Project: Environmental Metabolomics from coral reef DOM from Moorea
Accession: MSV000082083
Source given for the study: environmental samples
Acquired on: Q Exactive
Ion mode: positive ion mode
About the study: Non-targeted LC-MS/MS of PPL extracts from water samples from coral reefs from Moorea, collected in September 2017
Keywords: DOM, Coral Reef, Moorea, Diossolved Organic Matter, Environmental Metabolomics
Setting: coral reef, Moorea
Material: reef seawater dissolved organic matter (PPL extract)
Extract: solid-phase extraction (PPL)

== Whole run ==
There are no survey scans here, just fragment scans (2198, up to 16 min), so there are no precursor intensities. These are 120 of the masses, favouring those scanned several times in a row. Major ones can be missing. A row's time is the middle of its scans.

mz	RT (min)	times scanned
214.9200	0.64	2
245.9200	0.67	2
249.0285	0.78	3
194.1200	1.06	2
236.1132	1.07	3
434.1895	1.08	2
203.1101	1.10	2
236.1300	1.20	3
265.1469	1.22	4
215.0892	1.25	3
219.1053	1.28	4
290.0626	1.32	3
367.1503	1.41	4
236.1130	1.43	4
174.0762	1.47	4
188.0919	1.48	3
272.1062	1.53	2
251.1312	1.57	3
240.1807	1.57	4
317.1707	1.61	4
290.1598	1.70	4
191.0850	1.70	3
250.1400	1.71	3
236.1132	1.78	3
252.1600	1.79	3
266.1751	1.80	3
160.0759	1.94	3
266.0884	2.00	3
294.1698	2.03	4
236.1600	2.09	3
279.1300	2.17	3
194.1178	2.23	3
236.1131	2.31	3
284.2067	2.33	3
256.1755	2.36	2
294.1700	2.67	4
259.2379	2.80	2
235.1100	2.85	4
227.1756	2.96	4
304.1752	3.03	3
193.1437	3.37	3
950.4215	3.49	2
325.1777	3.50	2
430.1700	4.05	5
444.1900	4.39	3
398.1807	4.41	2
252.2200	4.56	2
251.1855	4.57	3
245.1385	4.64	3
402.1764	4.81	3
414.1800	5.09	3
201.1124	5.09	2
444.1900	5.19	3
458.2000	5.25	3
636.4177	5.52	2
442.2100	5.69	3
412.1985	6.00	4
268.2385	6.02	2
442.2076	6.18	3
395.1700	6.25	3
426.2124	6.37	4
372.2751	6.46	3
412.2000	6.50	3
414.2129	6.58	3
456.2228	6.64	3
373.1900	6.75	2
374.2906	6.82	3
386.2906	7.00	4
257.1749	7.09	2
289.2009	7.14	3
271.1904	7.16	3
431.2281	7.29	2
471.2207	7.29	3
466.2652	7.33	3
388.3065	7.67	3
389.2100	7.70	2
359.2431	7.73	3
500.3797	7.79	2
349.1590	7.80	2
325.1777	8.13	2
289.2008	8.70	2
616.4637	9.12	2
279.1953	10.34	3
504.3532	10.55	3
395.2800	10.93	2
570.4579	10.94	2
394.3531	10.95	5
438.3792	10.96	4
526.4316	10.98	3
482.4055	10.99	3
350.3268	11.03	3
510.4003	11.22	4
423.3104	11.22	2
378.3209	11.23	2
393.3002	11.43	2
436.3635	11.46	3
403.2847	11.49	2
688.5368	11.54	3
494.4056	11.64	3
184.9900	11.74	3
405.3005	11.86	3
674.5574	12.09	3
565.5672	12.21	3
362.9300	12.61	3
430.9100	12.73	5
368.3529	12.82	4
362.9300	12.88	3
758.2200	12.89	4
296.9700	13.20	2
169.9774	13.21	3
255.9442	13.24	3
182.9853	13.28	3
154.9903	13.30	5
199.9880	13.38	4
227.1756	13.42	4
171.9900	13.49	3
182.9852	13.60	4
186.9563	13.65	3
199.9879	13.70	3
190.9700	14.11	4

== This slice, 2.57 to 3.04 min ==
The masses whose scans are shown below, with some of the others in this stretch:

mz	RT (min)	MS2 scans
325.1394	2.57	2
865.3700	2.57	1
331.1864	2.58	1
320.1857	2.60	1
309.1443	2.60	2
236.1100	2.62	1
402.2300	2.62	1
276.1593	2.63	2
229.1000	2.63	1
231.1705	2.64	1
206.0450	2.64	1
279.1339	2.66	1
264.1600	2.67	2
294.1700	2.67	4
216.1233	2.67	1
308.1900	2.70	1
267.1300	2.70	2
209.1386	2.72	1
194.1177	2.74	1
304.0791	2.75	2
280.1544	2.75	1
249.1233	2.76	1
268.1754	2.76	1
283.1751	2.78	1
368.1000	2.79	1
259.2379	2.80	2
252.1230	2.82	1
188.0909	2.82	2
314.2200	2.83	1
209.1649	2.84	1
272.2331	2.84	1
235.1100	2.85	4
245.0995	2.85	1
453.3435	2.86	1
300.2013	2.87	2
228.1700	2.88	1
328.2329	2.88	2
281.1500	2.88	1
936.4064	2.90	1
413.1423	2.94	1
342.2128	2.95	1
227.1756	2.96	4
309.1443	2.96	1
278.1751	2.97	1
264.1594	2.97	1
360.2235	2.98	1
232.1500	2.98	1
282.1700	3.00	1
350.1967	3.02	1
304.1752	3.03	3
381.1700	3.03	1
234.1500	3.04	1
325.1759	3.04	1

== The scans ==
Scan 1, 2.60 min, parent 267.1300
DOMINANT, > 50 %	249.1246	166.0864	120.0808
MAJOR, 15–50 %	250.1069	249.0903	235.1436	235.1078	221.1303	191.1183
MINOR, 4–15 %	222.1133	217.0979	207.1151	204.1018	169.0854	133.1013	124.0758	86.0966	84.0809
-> Low-mass fragments fit 124.0758 C7H10NO+, 86.0966 C5H12N+, 84.0809 C5H10N+.

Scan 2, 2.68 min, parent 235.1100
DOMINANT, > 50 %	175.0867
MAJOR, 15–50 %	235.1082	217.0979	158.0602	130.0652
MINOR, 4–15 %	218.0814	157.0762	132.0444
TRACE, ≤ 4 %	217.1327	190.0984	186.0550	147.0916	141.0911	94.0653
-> Likely formula C12H14N2O3 ([M+H]+, ion C12H15N2O3+). (p = 0.87).
Fragment ions:
130.0652: C9H8N+
132.0444: C8H6NO+
157.0762: C10H9N2+ (C2H6O3 lost)
158.0602: C10H8NO+ (C2H7NO2 lost)
175.0867: C10H11N2O+ (C2H4O2 lost)
217.0979: C12H13N2O2+ (H2O lost)
218.0814: C12H12NO3+ (NH3 lost)
235.1082: C12H15N2O3+ (precursor)

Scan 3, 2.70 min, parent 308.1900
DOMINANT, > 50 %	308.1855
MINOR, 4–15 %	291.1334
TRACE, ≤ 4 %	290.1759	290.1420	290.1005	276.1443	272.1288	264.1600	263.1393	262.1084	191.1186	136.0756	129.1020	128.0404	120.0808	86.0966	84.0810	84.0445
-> Low-mass fragments fit 120.0808 C8H10N+, 86.0966 C5H12N+, 84.0810 C5H10N+, 84.0445 C4H6NO+. Often a marker: 120.0808 (phenylalanine immonium), 86.0966 (leucine or isoleucine immonium), 84.0810 (lysine or pipecolate immonium); isomers are possible.

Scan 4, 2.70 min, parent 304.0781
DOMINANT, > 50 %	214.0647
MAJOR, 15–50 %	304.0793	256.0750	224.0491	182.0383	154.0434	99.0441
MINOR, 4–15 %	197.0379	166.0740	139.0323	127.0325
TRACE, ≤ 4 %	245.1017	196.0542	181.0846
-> Formula candidates: C11H18N3O3S2+ 0.14. Losses from the precursor: CH4S to 256.0750. Low-mass fragments fit 99.0441 C5H7O2+.

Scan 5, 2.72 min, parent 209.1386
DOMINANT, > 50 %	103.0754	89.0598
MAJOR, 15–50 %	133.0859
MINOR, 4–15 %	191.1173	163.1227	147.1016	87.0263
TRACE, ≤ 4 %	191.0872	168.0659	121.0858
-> Likely formula C9H20O5 ([M+H]+, ion C9H21O5+). (p = 0.99).
Fragment ions:
89.0598: C4H9O2+
103.0754: C5H11O2+
133.0859: C6H13O3+ (C3H8O2 lost)
147.1016: C7H15O3+ (C2H6O2 lost)
Chance of each structure for C9H20O5 [M+H]+:
COCCOCCOCCOCCO, p=44%
other, p=56%

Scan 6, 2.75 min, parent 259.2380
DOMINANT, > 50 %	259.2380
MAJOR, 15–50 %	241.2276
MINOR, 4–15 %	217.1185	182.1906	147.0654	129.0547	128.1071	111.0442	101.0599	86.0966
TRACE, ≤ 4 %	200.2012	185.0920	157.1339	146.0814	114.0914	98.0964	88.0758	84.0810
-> Likely formula C14H30N2O2 ([M+H]+, ion C14H31N2O2+). (p = 0.96).
Fragment ions:
84.0810: C5H10N+
86.0966: C5H12N+
88.0758: C4H10NO+
98.0964: C6H12N+
101.0599: C5H9O2+
111.0442: C6H7O2+
114.0914: C6H12NO+
128.1071: C7H14NO+
157.1339: C8H17N2O+
182.1906: C12H24N+ (C2H7NO2 lost)
200.2012: C12H26NO+ (C2H5NO lost)
241.2276: C14H29N2O+ (H2O lost)
259.2380: C14H31N2O2+ (precursor)

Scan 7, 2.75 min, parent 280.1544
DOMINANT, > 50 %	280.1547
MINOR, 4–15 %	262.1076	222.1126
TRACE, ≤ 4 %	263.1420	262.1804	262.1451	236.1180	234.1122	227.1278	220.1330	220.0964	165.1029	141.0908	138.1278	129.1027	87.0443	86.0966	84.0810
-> Ion formula C15H22NO4+; adduct and structure open. (p = 0.97).
Fragment ions:
84.0810: C5H10N+
86.0966: C5H12N+
87.0443: C4H7O2+
138.1278: C9H16N+
141.0908: C8H13O2+
220.0964: C12H14NO3+ (C3H8O lost)
220.1330: C13H18NO2+ (C2H4O2 lost)
222.1126: C12H16NO3+ (C3H6O lost)
227.1278: C12H19O4+ (C3H3N lost)
234.1122: C13H16NO3+ (C2H6O lost)
280.1547: C15H22NO4+ (precursor)

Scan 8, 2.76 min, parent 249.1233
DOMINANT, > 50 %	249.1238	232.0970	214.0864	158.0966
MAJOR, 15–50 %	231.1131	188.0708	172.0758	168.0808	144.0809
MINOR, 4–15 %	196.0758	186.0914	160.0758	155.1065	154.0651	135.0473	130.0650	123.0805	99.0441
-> Ion formula C13H17N2O3+; adduct and structure open. (p = 1.00).
Fragment ions:
99.0441: C5H7O2+
123.0805: C8H11O+
130.0650: C9H8N+
144.0809: C10H10N+
154.0651: C11H8N+
155.1065: C9H15O2+ (C4H2N2O lost)
158.0966: C11H12N+ (C2H5NO3 lost)
160.0758: C10H10NO+ (C3H7NO2 lost)
168.0808: C12H10N+
172.0758: C11H10NO+ (C2H7NO2 lost)
186.0914: C12H12NO+ (CH5NO2 lost)
188.0708: C11H10NO2+ (C2H7NO lost)
196.0758: C13H10NO+ (2 H2O + NH3 lost)
214.0864: C13H12NO2+ (H2O + NH3 lost)
231.1131: C13H15N2O2+ (H2O lost)
232.0970: C13H14NO3+ (NH3 lost)
249.1238: C13H17N2O3+ (precursor)

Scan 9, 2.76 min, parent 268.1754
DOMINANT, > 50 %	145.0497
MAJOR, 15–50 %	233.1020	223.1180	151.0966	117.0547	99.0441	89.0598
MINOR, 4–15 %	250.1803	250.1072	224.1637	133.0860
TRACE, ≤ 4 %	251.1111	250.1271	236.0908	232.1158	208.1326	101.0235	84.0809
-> Likely formula C11H22O6 ([M+NH4]+, ion C11H26NO6+). (p = 0.88).
Fragment ions:
89.0598: C4H9O2+
99.0441: C5H7O2+
117.0547: C5H9O3+
133.0860: C6H13O3+
145.0497: C6H9O4+
151.0966: C6H15O4+
223.1180: C9H19O6+ (C2H7N lost)

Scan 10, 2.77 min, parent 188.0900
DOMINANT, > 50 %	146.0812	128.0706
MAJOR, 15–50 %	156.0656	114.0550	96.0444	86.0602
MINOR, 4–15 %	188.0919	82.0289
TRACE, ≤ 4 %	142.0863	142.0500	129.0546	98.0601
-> Likely formula C8H13NO4 ([M+H]+, ion C8H14NO4+). (p = 0.90).
Fragment ions:
82.0289: C4H4NO+
86.0602: C4H8NO+
96.0444: C5H6NO+ (C3H8O3 lost)
114.0550: C5H8NO2+ (C3H6O2 lost)
128.0706: C6H10NO2+ (C2H4O2 lost)
146.0812: C6H12NO3+ (C2H2O lost)
156.0656: C7H10NO3+ (CH4O lost)
188.0919: C8H14NO4+ (precursor)

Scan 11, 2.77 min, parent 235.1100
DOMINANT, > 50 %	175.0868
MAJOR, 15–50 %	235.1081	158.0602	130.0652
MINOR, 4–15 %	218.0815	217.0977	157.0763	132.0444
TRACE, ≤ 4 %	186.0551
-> Likely formula C12H14N2O3 ([M+H]+, ion C12H15N2O3+). (p = 0.87).
Fragment ions:
130.0652: C9H8N+
132.0444: C8H6NO+
157.0763: C10H9N2+ (C2H6O3 lost)
158.0602: C10H8NO+ (C2H7NO2 lost)
175.0868: C10H11N2O+ (C2H4O2 lost)
217.0977: C12H13N2O2+ (H2O lost)
218.0815: C12H12NO3+ (NH3 lost)
235.1081: C12H15N2O3+ (precursor)

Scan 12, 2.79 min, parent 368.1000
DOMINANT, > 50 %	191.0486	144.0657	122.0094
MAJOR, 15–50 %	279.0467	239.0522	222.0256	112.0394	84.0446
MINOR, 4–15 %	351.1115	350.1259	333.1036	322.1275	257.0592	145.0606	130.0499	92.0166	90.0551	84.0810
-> Low-mass fragments fit 145.0606 C5H9N2O3+, 144.0657 C6H10NO3+, 130.0499 C5H8NO3+, 112.0394 C5H6NO2+, 90.0551 C3H8NO2+, 84.0446 C4H6NO+. Often a marker: 84.0446 (glutamate or glutamine fragment); isomers are possible.

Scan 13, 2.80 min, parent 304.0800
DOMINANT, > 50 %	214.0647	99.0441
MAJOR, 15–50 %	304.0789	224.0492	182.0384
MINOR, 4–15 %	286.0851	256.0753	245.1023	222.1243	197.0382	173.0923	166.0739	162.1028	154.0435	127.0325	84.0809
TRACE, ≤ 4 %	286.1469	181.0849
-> Low-mass fragments fit 173.0923 C7H13N2O3+, 99.0441 C5H7O2+, 84.0809 C5H10N+.

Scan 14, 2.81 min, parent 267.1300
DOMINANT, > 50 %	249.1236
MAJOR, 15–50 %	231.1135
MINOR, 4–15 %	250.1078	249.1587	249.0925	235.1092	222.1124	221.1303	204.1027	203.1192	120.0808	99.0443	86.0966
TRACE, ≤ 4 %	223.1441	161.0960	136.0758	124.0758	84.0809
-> Low-mass fragments fit 99.0443 C5H7O2+, 86.0966 C5H12N+.

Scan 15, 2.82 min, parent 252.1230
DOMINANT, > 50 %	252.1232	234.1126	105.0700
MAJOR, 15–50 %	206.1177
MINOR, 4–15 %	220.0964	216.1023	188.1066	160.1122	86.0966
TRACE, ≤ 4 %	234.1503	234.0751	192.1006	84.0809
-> Likely formula C13H17NO4 ([M+H]+, ion C13H18NO4+). (p = 0.98). Likely class: Carboxylic acids and derivatives.
Fragment ions:
86.0966: C5H12N+
105.0700: C8H9+
160.1122: C11H14N+ (C2H4O4 lost)
188.1066: C12H14NO+ (CH2O2 + H2O lost)
206.1177: C12H16NO2+ (CH2O2 lost)
216.1023: C13H14NO2+ (2 H2O lost)
220.0964: C12H14NO3+ (CH4O lost)
234.1126: C13H16NO3+ (H2O lost)
252.1232: C13H18NO4+ (precursor)
Chance of each structure for C13H17NO4 [M+H]+:
2-(2-phenylethylamino)pentanedioic acid, O=C(O)CCC(NCCc1ccccc1)C(=O)O (in silico), p=10%
other, p=90%

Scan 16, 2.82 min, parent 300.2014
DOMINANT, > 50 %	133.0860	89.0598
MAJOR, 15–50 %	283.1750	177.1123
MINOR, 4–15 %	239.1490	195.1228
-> Best structure, with high confidence: Hexaethylene glycol, OCCOCCOCCOCCOCCOCCO (C12H26O7, [M+NH4]+). (p = 0.95).
Fragment ions:
89.0598: C4H9O2+
133.0860: C6H13O3+
195.1228: C8H19O5+
239.1490: C10H23O6+ (C2H7NO lost)
283.1750: C12H27O7+ (NH3 lost)
Chance of each structure for C12H26O7 [M+NH4]+:
Hexaethylene glycol, OCCOCCOCCOCCOCCOCCO, p=95%
other, p=5%

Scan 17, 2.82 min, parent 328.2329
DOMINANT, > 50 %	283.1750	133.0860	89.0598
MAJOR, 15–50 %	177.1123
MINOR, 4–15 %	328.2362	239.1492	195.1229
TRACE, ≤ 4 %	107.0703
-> Tentatively CCOCCOCCOCCOCCOCCOCCO (C14H30O7, [M+NH4]+). (p = 0.63).
Fragment ions:
89.0598: C4H9O2+
133.0860: C6H13O3+
177.1123: C8H17O4+
195.1229: C8H19O5+
239.1492: C10H23O6+ (C4H11NO lost)
283.1750: C12H27O7+ (C2H7N lost)
328.2362: C14H34NO7+ (precursor)
Chance of each structure for C14H30O7 [M+NH4]+:
CCOCCOCCOCCOCCOCCOCCO, p=63%
other, p=37%

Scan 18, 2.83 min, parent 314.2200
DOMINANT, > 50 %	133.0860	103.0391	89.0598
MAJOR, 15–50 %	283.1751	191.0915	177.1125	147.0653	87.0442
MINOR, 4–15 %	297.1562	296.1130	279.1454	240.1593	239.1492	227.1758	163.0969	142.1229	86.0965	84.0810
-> Low-mass fragments fit 142.1229 C8H16NO+, 103.0391 C4H7O3+, 89.0598 C4H9O2+, 87.0442 C4H7O2+, 86.0965 C5H12N+. Often a marker: 89.0598 (polyethylene glycol unit); isomers are possible.

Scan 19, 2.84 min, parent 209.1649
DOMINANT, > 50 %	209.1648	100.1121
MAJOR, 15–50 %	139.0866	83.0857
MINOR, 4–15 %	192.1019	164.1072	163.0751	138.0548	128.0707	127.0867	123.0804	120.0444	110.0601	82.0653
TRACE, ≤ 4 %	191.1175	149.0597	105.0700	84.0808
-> Ion formula C12H21N2O+; adduct and structure open. (p = 0.91).
Fragment ions:
82.0653: C5H8N+
83.0857: C6H11+
84.0808: C5H10N+
100.1121: C6H14N+
105.0700: C8H9+
110.0601: C6H8NO+ (C6H13N lost)
123.0804: C8H11O+ (C4H10N2 lost)
127.0867: C6H11N2O+ (C6H10 lost)
139.0866: C7H11N2O+ (C5H10 lost)
164.1072: C10H14NO+ (C2H7N lost)
209.1648: C12H21N2O+ (precursor)

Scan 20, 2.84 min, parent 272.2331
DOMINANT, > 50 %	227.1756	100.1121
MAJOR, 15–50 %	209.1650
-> Formula candidates: C14H30N3O2+ 0.77. The first would be C14H29N3O2 as [M+H]+. Assuming C14H30N3O2+: fragments: 227.1756 C12H23N2O2+, 209.1650 C12H21N2O+, 100.1121 C6H14N+. Losses from the precursor: C2H7N to 227.1756.

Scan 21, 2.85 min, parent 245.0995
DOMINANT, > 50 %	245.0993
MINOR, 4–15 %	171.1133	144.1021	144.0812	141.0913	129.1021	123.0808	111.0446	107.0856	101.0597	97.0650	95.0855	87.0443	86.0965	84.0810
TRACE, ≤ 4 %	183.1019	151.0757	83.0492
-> Formula candidates: C7H13N6O4+ 0.17. Low-mass fragments fit 171.1133 C8H15N2O2+, 129.1021 C6H13N2O+, 107.0856 C8H11+, 101.0597 C5H9O2+, 95.0855 C7H11+, 87.0443 C4H7O2+, 86.0965 C5H12N+, 84.0810 C5H10N+, 83.0492 C5H7O+. Often a marker: 86.0965 (leucine or isoleucine immonium), 84.0810 (lysine or pipecolate immonium); isomers are possible.

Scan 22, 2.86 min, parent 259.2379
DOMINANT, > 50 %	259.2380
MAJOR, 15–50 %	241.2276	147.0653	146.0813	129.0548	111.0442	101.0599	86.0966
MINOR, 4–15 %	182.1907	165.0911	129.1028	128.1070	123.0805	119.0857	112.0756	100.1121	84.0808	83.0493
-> Likely formula C14H30N2O2 ([M+H]+, ion C14H31N2O2+). (p = 0.93). Likely class: Carboxylic acids and derivatives.
Fragment ions:
83.0493: C5H7O+
84.0808: C5H10N+
86.0966: C5H12N+
100.1121: C6H14N+
101.0599: C5H9O2+
111.0442: C6H7O2+
112.0756: C6H10NO+
119.0857: C9H11+
123.0805: C8H11O+
128.1070: C7H14NO+
129.1028: C6H13N2O+
182.1907: C12H24N+ (C2H7NO2 lost)
241.2276: C14H29N2O+ (H2O lost)
259.2380: C14H31N2O2+ (precursor)

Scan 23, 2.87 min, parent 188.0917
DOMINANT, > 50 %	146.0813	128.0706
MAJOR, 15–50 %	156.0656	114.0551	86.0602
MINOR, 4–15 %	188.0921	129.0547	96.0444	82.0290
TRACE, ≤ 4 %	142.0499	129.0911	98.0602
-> Likely formula C8H13NO4 ([M+H]+, ion C8H14NO4+). (p = 0.89).
Fragment ions:
82.0290: C4H4NO+
86.0602: C4H8NO+
96.0444: C5H6NO+ (C3H8O3 lost)
114.0551: C5H8NO2+ (C3H6O2 lost)
128.0706: C6H10NO2+ (C2H4O2 lost)
129.0547: C6H9O3+ (C2H5NO lost)
146.0813: C6H12NO3+ (C2H2O lost)
156.0656: C7H10NO3+ (CH4O lost)
188.0921: C8H14NO4+ (precursor)
Chance of each structure for C8H13NO4 [M+H]+:
methyl (2S,4R)-1-acetyl-4-hydroxypyrrolidine-2-carboxylate, COC(=O)C1CC(O)CN1C(C)=O, p=9%
methyl (Z)-2-acetamido-4-methoxybut-2-enoate, COCC=C(NC(C)=O)C(=O)OC, p=6%
other, p=85%

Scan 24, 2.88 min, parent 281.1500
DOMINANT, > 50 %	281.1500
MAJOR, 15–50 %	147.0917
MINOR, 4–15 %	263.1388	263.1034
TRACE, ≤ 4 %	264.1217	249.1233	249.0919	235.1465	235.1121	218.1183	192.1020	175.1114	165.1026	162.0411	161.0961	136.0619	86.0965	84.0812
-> Ion formula C14H21N2O4+; adduct and structure open. (p = 0.91).
Fragment ions:
84.0812: C5H10N+
86.0965: C5H12N+
147.0917: C9H11N2+
161.0961: C11H13O+
165.1026: C9H13N2O+
175.1114: C12H15O+
192.1020: C11H14NO2+ (C3H7NO2 lost)
218.1183: C13H16NO2+ (CH5NO2 lost)
249.1233: C13H17N2O3+ (CH4O lost)
263.1388: C14H19N2O3+ (H2O lost)
281.1500: C14H21N2O4+ (precursor)

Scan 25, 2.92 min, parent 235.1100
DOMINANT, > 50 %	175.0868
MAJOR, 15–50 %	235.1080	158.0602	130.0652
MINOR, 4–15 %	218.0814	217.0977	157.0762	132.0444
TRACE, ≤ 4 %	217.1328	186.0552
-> Likely formula C12H14N2O3 ([M+H]+, ion C12H15N2O3+). (p = 0.87).
Fragment ions:
130.0652: C9H8N+
132.0444: C8H6NO+
157.0762: C10H9N2+ (C2H6O3 lost)
158.0602: C10H8NO+ (C2H7NO2 lost)
175.0868: C10H11N2O+ (C2H4O2 lost)
217.0977: C12H13N2O2+ (H2O lost)
218.0814: C12H12NO3+ (NH3 lost)
235.1080: C12H15N2O3+ (precursor)

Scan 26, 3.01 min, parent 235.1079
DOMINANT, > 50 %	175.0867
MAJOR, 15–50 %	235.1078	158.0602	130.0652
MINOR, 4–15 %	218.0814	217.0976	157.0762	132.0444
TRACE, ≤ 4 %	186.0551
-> Likely formula C12H14N2O3 ([M+H]+, ion C12H15N2O3+). (p = 0.93).
Fragment ions:
130.0652: C9H8N+
132.0444: C8H6NO+
157.0762: C10H9N2+ (C2H6O3 lost)
158.0602: C10H8NO+ (C2H7NO2 lost)
175.0867: C10H11N2O+ (C2H4O2 lost)
217.0976: C12H13N2O2+ (H2O lost)
218.0814: C12H12NO3+ (NH3 lost)
235.1078: C12H15N2O3+ (precursor)
Chance of each structure for C12H14N2O3 [M+H]+:
COC(=O)C(N)CC1C(=O)Nc2ccccc21 (in silico), p=15%
COC(=O)CC1c2ccccc2NC(=O)C1N, p=5%
COC(=O)C1CC2c3ccccc3NOC2N1, p=5%
COC(=O)C1CC2(O)c3ccccc3NC2N1, p=5%
other, p=70%

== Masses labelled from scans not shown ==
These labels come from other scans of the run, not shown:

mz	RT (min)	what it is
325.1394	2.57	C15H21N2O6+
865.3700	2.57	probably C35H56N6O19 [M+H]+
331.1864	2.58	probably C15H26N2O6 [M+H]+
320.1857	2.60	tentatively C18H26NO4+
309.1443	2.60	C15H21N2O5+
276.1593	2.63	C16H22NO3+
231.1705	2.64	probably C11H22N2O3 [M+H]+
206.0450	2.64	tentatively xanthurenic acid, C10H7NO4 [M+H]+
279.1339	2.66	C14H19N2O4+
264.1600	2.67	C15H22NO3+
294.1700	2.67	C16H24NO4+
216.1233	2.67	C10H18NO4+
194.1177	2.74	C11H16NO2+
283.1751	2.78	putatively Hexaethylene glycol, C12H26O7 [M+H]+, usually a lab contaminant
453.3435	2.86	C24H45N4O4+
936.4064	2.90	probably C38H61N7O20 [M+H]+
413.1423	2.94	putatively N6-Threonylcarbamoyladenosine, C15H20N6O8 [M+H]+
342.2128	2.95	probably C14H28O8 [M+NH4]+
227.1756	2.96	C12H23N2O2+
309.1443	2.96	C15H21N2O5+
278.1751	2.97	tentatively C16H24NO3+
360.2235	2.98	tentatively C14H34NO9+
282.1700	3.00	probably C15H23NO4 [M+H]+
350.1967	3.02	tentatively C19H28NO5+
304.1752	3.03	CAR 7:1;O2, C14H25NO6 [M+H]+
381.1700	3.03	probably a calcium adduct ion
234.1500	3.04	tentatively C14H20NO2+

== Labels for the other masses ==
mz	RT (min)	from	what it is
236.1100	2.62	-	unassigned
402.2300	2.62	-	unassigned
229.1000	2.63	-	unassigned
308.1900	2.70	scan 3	unassigned
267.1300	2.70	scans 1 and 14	unassigned
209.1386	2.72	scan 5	probably C9H20O5 [M+H]+
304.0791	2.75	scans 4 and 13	unassigned
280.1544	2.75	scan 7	C15H22NO4+
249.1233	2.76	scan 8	C13H17N2O3+
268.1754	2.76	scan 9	probably C11H22O6 [M+NH4]+
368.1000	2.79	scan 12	unassigned
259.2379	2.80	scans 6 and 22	probably C14H30N2O2 [M+H]+
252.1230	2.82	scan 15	probably C13H17NO4 [M+H]+
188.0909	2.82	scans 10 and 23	probably C8H13NO4 [M+H]+
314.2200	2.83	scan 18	unassigned
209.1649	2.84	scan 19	C12H21N2O+
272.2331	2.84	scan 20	unassigned
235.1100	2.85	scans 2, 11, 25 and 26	probably C12H14N2O3 [M+H]+
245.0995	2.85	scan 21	unassigned
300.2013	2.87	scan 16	Hexaethylene glycol, C12H26O7 [M+NH4]+, usually a lab contaminant
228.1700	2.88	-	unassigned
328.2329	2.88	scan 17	tentatively CCOCCOCCOCCOCCOCCOCCO, C14H30O7 [M+NH4]+, usually a lab contaminant
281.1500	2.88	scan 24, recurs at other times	C14H21N2O4+ (perhaps background, or a peak's tail)
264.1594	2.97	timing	probably [M+H-H2O]+ of the molecule that gives 282.1700 (C15H23NO4)
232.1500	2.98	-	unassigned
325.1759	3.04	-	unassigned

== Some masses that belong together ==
- At 3.00 min, 2 masses probably come from one molecule, C15H23NO4: 282.1700 [M+H]+ and 264.1594 [M+H-H2O]+.